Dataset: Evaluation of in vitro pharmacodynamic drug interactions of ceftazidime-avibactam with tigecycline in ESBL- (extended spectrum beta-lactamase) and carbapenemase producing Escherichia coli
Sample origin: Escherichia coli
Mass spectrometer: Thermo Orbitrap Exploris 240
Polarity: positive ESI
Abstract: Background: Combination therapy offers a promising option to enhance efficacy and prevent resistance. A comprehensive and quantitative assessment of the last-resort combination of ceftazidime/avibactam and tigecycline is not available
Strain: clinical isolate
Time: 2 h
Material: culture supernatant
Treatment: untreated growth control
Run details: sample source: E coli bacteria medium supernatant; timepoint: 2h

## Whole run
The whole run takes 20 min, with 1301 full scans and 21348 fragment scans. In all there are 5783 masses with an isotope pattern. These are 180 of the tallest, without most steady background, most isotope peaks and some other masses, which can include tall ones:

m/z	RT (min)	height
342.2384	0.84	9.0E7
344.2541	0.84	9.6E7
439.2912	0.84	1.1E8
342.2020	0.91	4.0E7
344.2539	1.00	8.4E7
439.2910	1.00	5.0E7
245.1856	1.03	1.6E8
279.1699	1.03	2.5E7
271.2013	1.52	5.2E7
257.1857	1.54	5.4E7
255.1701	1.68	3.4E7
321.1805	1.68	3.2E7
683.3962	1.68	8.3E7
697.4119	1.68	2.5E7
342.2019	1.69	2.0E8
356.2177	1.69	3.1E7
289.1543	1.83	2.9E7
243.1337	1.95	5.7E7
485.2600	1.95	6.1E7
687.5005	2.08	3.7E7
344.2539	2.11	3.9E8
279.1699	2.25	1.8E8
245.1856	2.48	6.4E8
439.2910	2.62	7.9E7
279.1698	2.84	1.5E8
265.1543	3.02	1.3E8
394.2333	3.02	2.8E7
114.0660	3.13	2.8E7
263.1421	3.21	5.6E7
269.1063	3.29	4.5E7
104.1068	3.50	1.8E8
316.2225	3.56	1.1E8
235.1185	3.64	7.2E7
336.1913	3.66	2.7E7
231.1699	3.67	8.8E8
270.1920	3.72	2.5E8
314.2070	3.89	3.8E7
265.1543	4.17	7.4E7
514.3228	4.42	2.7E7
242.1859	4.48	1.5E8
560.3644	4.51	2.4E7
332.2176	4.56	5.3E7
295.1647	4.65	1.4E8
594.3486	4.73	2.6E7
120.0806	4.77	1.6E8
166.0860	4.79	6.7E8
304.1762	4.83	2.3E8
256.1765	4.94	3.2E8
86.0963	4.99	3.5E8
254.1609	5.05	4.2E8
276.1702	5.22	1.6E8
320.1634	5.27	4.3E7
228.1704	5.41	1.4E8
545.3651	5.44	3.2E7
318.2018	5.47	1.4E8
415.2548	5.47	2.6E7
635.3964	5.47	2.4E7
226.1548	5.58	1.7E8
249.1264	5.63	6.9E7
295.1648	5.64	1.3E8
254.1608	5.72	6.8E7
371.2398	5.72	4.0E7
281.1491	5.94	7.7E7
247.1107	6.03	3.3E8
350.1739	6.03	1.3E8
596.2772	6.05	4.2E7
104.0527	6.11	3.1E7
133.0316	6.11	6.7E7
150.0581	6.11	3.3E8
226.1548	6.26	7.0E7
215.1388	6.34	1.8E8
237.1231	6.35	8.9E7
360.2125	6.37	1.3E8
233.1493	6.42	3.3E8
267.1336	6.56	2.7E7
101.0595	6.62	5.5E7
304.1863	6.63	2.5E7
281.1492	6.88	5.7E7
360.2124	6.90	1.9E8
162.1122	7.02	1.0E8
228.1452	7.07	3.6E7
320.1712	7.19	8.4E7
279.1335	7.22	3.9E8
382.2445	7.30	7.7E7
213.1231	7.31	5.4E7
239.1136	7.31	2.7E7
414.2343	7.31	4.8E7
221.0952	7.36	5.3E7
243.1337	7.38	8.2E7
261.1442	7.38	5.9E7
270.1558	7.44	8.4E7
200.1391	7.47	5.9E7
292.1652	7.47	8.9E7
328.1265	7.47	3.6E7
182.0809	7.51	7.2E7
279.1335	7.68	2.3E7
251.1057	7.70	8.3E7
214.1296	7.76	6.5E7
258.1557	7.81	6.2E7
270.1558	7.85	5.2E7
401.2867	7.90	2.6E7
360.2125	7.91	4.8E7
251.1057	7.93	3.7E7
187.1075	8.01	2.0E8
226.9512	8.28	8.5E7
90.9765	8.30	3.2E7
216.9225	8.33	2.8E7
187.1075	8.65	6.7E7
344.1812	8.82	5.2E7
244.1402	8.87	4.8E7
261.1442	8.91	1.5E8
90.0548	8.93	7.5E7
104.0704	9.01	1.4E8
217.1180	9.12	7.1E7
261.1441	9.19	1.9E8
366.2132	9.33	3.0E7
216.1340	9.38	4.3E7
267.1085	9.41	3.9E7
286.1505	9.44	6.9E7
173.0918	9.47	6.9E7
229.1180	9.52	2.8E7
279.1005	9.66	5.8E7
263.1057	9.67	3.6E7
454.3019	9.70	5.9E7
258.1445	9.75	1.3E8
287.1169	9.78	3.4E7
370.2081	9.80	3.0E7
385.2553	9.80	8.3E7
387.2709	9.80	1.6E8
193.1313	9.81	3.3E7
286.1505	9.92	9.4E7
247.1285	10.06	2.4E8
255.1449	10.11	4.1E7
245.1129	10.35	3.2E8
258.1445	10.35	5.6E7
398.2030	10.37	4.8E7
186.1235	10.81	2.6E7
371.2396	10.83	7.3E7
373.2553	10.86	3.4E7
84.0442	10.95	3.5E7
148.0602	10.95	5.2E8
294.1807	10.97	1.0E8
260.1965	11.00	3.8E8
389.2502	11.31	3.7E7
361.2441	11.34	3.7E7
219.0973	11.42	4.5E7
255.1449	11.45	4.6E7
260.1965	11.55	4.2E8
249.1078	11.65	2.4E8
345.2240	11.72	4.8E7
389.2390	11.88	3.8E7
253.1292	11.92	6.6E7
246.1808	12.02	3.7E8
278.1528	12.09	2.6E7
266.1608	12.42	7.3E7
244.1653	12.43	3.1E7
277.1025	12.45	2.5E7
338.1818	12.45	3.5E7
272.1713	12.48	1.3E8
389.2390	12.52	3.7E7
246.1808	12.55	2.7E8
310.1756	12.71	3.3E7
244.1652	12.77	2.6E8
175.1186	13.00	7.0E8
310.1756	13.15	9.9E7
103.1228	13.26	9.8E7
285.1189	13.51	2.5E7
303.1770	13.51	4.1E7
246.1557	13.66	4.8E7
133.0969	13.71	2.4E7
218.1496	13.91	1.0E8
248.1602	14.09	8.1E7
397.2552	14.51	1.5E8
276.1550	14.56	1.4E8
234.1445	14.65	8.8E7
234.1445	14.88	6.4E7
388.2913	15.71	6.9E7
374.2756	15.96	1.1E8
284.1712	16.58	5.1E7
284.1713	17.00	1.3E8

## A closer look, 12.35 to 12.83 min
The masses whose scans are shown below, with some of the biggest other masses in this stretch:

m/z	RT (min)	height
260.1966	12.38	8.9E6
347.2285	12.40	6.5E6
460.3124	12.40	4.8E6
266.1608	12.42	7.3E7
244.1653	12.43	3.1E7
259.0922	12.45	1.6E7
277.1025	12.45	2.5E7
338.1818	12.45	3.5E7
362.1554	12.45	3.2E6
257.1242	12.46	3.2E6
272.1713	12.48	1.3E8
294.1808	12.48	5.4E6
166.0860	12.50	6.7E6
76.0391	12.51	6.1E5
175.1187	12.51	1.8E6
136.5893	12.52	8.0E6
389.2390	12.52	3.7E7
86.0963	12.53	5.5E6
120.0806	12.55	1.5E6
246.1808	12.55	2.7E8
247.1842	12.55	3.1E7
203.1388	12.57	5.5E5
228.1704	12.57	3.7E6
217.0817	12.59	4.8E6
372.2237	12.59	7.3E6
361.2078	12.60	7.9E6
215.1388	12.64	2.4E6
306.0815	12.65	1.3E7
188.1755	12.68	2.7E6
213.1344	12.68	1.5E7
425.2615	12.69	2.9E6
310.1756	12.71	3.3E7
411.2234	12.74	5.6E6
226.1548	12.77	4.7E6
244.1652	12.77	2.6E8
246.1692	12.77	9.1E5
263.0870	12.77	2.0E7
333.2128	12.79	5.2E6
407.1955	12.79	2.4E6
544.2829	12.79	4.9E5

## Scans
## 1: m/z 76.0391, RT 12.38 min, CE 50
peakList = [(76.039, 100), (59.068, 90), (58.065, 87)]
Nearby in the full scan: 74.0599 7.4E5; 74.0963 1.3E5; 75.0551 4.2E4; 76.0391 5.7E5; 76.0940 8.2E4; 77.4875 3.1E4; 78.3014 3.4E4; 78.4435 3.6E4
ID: Tentative composition C2H6NO2+.

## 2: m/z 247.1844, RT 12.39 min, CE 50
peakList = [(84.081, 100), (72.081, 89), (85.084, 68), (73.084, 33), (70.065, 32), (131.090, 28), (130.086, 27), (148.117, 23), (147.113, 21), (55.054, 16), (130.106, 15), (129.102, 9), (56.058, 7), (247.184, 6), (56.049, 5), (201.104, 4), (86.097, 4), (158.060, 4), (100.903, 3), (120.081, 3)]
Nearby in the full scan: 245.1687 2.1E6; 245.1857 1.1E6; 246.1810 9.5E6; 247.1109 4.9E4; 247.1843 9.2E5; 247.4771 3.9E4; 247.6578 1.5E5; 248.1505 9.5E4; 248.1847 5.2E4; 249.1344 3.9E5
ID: C11H24N3O3+; most likely C11H23N3O3 as [M+H]+. No structure assigned. Likely class: Carboxylic acids and derivatives. The selected precursor is its M+1 isotope peak.

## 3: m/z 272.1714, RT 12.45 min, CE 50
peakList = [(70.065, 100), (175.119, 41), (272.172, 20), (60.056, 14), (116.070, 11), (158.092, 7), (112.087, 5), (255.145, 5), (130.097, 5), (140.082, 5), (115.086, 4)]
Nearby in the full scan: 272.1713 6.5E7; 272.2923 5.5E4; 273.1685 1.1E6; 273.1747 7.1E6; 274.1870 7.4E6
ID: C11H22N5O3+; most likely C11H21N5O3 as [M+H]+. No structure assigned. Likely class: Carboxylic acids and derivatives.
Peak formulas, by exact mass:
  m/z 272.172 C11H22N5O3+ (precursor)
  m/z 255.145 C11H19N4O3+ (loss of NH3)
  m/z 175.119 C6H15N4O2+ (loss of C5H7NO)
  m/z 158.092 C6H12N3O2+
  m/z 140.082 C6H10N3O+
  m/z 130.097 C5H12N3O+
  m/z 116.070 C5H10NO2+
  m/z 115.086 C5H11N2O+
  m/z 112.087 C5H10N3+
  m/z 70.065 C4H8N+
Possible structures for C11H21N5O3 [M+H]+ (probability):
  NC(N)=NCCCC(N)C(=O)N1CCCC1C(=O)O 40%
  Prolylarginine, N=C(N)NCCCC(NC(=O)C1CCCN1)C(=O)O 7%
  other 53%

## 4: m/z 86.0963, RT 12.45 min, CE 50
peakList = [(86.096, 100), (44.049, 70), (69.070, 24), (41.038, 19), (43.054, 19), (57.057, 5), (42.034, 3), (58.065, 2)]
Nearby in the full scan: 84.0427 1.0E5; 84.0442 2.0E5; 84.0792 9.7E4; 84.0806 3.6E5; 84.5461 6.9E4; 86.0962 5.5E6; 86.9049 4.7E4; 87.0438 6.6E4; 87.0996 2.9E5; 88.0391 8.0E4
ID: Ion formula C5H12N+; adduct and structure open. Possibly formed in the source.
Peak formulas, by exact mass:
  m/z 86.096 C5H12N+ (precursor)
  m/z 69.070 C5H9+ (loss of NH3)
  m/z 44.049 C2H6N+ (loss of C3H6)
  m/z 43.054 C3H7+ (loss of C2H5N)
  m/z 41.038 C3H5+ (loss of C2H7N)

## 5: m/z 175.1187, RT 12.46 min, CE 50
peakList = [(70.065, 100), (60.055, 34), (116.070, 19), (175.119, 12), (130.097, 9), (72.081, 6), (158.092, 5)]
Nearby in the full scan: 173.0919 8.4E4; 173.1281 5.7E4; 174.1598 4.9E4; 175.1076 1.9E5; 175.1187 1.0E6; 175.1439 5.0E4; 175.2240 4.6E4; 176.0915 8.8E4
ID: Comes out with scan 3, whose fragments include this mass, so it may be a piece broken off in the ion source. Going by this scan only: C6H14N4O2, seen as [M+H]+. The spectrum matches Arginine, N=C(N)NCCCC(N)C(=O)O (MSI level 2). Belongs to Organic acids and derivatives / Carboxylic acids and derivatives.
Peak formulas, by exact mass:
  m/z 175.119 C6H15N4O2+ (precursor)
  m/z 158.092 C6H12N3O2+ (loss of NH3)
  m/z 130.097 C5H12N3O+ (loss of CH3NO)
  m/z 116.070 C5H10NO2+ from *CCCC(N)C(=O)O
  m/z 72.081 C4H10N+
  m/z 70.065 C4H8N+

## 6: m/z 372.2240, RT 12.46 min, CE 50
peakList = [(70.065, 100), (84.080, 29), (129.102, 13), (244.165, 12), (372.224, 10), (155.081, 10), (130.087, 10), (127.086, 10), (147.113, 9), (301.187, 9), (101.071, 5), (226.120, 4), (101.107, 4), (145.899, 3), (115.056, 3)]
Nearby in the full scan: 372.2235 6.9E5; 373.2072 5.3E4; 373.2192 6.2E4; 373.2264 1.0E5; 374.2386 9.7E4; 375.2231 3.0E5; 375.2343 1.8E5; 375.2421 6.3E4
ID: Level 3: related to the [M+H]+ ion of PyroGlu-Pro-Lys, NCCCCC(NC(=O)C1CCCN1C(=O)C1CCC(=O)N1)C(=O)O, with +H3N (+17.0265 Da). That gives C16H30N5O5+. Suggests ammonia added, most simply the ammonium adduct of the same compound. The link is tentative.
Peak formulas, by exact mass:
  m/z 372.224 C16H30N5O5+ (precursor)
  m/z 244.165 C11H22N3O3+
  m/z 147.113 C6H15N2O2+
  m/z 130.087 C6H12NO2+
  m/z 129.102 C6H13N2O+
  m/z 101.107 C5H13N2+
  m/z 101.071 C4H9N2O+
  m/z 84.080 C5H10N+
  m/z 70.065 C4H8N+

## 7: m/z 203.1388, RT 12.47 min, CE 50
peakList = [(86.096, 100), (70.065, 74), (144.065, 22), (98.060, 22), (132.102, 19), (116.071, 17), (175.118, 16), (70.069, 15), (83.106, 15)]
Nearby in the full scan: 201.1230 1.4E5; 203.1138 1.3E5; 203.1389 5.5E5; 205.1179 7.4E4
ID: Ion formula C9H19N2O3+; adduct and structure open. Likely class: Carboxylic acids and derivatives.
Peak formulas, by exact mass:
  m/z 144.065 C6H10NO3+ (loss of C3H9N)
  m/z 132.102 C6H14NO2+ (loss of C3H5NO)
  m/z 116.071 C5H10NO2+ (loss of C4H9NO)
  m/z 98.060 C5H8NO+
  m/z 86.096 C5H12N+
  m/z 70.065 C4H8N+

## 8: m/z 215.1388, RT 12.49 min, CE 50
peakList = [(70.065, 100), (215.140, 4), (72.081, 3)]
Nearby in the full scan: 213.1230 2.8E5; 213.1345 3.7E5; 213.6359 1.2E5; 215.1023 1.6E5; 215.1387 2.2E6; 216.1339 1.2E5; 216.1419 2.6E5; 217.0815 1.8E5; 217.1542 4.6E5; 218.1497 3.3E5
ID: Formula C10H18N2O3, ion [M+H]+. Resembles H-Pro-Val-OH (CC(C)C(NC(=O)C1CCCN1)C(=O)O) but not peak for peak; possibly an isomer. Belongs to Organic acids and derivatives > Carboxylic acids and derivatives.
Peak formulas, by exact mass:
  m/z 215.140 C10H19N2O3+ (precursor)
  m/z 72.081 C4H10N+
  m/z 70.065 C4H8N+

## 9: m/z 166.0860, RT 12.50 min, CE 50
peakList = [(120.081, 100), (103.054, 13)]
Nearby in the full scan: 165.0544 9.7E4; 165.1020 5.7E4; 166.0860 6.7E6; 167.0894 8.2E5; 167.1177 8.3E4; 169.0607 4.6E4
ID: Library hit: Phenylalanine; C9H11NO2; [M+H]+; NC(Cc1ccccc1)C(=O)O. Compound class: Organic acids and derivatives > Carboxylic acids and derivatives.
Peak formulas, by exact mass:
  m/z 120.081 C8H10N+ (loss of CH2O2)
  m/z 103.054 C8H7+ (loss of CH5NO2)

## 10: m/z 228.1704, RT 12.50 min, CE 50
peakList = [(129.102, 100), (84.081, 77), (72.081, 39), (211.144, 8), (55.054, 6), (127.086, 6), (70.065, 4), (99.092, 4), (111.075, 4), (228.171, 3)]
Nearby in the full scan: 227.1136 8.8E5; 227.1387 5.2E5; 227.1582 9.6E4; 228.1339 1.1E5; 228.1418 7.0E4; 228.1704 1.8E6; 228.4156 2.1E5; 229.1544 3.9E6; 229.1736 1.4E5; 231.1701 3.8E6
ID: Ion formula C11H22N3O2+; adduct and structure open. Likely class: Carboxylic acids and derivatives.
Peak formulas, by exact mass:
  m/z 228.171 C11H22N3O2+ (precursor)
  m/z 211.144 C11H19N2O2+ (loss of NH3)
  m/z 129.102 C6H13N2O+ (loss of C5H9NO)
  m/z 127.086 C6H11N2O+
  m/z 99.092 C5H11N2+
  m/z 84.081 C5H10N+
  m/z 72.081 C4H10N+
  m/z 70.065 C4H8N+
  m/z 55.054 C4H7+

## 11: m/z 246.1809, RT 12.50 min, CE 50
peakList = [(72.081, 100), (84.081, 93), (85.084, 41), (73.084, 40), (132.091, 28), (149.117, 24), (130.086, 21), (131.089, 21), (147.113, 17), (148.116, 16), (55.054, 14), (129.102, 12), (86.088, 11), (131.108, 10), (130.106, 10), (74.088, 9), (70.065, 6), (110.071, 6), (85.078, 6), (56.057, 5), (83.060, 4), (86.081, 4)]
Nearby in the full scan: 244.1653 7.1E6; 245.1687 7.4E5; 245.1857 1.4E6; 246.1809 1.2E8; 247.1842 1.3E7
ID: C11H24N3O3+; most likely C11H23N3O3 as [M+H]+. No structure assigned. Likely class: Carboxylic acids and derivatives.
Peak formulas, by exact mass:
  m/z 149.117 C7H17O3+ (loss of C4H7N3)
  m/z 147.113 C6H15N2O2+ (loss of C5H9NO)
  m/z 130.086 C6H12NO2+
  m/z 129.102 C6H13N2O+
  m/z 110.071 C5H8N3+
  m/z 84.081 C5H10N+
  m/z 72.081 C4H10N+
  m/z 70.065 C4H8N+
  m/z 55.054 C4H7+
Possible structures for C11H23N3O3 [M+H]+ (probability):
  Valyllysine, CC(C)C(N)C(=O)NC(CCCCN)C(=O)O 48%
  other 52%

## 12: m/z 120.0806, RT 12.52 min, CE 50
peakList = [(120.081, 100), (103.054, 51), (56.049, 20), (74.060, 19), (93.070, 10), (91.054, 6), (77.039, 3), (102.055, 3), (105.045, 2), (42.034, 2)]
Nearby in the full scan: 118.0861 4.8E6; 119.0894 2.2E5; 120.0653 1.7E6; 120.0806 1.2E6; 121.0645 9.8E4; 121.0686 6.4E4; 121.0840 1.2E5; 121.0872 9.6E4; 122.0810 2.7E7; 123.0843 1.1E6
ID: Ion formula C8H10N+; adduct and structure open. Possibly formed in the source.
Peak formulas, by exact mass:
  m/z 120.081 C8H10N+ (precursor)
  m/z 103.054 C8H7+ (loss of NH3)
  m/z 93.070 C7H9+ (loss of HCN)
  m/z 91.054 C7H7+ (loss of CH3N)
  m/z 77.039 C6H5+ (loss of C2H5N)
  m/z 56.049 C3H6N+ (loss of C5H4)

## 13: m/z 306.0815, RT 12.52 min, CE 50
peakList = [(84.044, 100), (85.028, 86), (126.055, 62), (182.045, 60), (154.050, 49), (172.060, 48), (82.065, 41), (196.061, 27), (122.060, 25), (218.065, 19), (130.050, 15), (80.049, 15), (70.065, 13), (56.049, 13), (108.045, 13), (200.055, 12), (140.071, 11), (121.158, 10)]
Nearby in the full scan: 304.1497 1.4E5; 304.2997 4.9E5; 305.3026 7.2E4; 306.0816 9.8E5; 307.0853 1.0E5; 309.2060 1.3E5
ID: C11H16NO9+; most likely C11H15NO9 as [M+H]+. No structure assigned. Likely class: Carboxylic acids and derivatives.
Peak formulas, by exact mass:
  m/z 218.065 C8H12NO6+ (loss of C3H4O3)
  m/z 200.055 C8H10NO5+
  m/z 196.061 C9H10NO4+
  m/z 182.045 C8H8NO4+
  m/z 172.060 C7H10NO4+
  m/z 154.050 C7H8NO3+
  m/z 140.071 C7H10NO2+
  m/z 130.050 C5H8NO3+
  m/z 126.055 C6H8NO2+
  m/z 122.060 C7H8NO+
  m/z 108.045 C6H6NO+
  m/z 85.028 C4H5O2+
  m/z 84.044 C4H6NO+
  m/z 82.065 C5H8N+
  m/z 80.049 C5H6N+
  m/z 70.065 C4H8N+
  m/z 56.049 C3H6N+

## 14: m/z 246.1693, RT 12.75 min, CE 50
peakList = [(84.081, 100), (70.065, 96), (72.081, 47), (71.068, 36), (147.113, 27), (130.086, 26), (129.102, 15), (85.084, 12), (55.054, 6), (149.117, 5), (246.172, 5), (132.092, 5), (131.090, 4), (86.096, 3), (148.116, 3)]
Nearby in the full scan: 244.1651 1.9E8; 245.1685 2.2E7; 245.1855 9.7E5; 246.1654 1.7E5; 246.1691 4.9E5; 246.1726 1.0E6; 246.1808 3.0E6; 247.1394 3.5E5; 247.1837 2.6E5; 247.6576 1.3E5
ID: Tentative composition C12H24NO4+. The spectrum may be mixed.
Peak formulas, by exact mass:
  m/z 246.172 C12H24NO4+ (precursor)
  m/z 130.086 C6H12NO2+
  m/z 84.081 C5H10N+
  m/z 72.081 C4H10N+
  m/z 70.065 C4H8N+
  m/z 55.054 C4H7+

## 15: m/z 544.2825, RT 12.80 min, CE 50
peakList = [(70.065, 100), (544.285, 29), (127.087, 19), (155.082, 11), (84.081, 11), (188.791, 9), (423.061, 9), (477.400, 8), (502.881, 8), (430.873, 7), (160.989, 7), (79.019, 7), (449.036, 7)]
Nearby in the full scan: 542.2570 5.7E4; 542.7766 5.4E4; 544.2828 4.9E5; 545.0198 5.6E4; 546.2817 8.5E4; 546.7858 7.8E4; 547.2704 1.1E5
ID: Fragments with one fitting formula: 155.082 C7H11N2O2+, 127.087 C6H11N2O+, 84.081 C5H10N+, 70.065 C4H8N+.

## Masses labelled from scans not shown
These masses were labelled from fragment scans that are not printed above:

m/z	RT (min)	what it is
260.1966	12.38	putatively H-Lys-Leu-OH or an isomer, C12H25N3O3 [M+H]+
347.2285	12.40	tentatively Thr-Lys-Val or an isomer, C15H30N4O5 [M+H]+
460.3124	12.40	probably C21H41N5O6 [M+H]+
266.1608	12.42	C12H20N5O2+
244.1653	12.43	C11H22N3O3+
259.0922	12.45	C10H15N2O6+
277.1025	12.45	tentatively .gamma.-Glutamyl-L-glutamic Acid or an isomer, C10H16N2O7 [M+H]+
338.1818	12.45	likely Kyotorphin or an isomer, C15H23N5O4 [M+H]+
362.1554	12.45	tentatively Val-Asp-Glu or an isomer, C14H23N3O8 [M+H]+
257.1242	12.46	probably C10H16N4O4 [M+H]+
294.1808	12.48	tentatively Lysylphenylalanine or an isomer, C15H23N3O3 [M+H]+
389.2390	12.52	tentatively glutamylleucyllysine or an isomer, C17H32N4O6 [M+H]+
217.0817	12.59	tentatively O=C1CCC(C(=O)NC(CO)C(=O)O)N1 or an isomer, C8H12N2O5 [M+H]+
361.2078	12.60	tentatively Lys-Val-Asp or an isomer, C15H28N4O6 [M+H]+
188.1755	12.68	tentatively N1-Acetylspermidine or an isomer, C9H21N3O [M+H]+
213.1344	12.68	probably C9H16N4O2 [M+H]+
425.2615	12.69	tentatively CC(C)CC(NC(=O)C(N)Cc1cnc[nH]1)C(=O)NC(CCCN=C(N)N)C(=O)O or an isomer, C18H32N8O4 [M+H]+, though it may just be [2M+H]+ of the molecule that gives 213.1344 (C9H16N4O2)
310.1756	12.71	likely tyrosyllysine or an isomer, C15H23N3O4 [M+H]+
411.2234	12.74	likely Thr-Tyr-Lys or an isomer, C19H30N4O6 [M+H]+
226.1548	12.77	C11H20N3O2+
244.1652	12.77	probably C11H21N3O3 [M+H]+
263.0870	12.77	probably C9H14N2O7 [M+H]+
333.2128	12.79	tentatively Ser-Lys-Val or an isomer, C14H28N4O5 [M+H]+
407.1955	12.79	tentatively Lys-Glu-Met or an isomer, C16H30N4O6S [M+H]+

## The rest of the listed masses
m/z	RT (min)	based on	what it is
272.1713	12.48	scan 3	probably C11H21N5O3 [M+H]+
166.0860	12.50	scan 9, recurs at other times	putatively Phenylalanine, C9H11NO2 [M+H]+ (perhaps background, or a peak's tail)
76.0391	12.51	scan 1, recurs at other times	tentatively C2H6NO2+ (perhaps background, or a peak's tail)
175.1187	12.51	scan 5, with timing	putatively Arginine, C6H14N4O2 [M+H]+, though it may just be an in-source fragment of the molecule that gives 272.1713 (C11H21N5O3)
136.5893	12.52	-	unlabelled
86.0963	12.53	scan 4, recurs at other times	C5H12N+ (perhaps background, or a peak's tail)
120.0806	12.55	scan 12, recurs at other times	C8H10N+ (perhaps background, or a peak's tail)
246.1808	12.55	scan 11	probably C11H23N3O3 [M+H]+
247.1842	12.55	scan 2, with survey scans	probably an isotope peak of 246.1808
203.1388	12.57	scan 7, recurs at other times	C9H19N2O3+ (perhaps background, or a peak's tail)
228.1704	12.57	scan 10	C11H22N3O2+
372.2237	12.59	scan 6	C16H30N5O5+
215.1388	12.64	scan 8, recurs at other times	tentatively H-Pro-Val-OH or an isomer, C10H18N2O3 [M+H]+ (perhaps background, or a peak's tail)
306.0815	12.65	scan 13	probably C11H15NO9 [M+H]+
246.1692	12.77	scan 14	tentatively C12H24NO4+ (the spectrum may be mixed)
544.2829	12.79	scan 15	unlabelled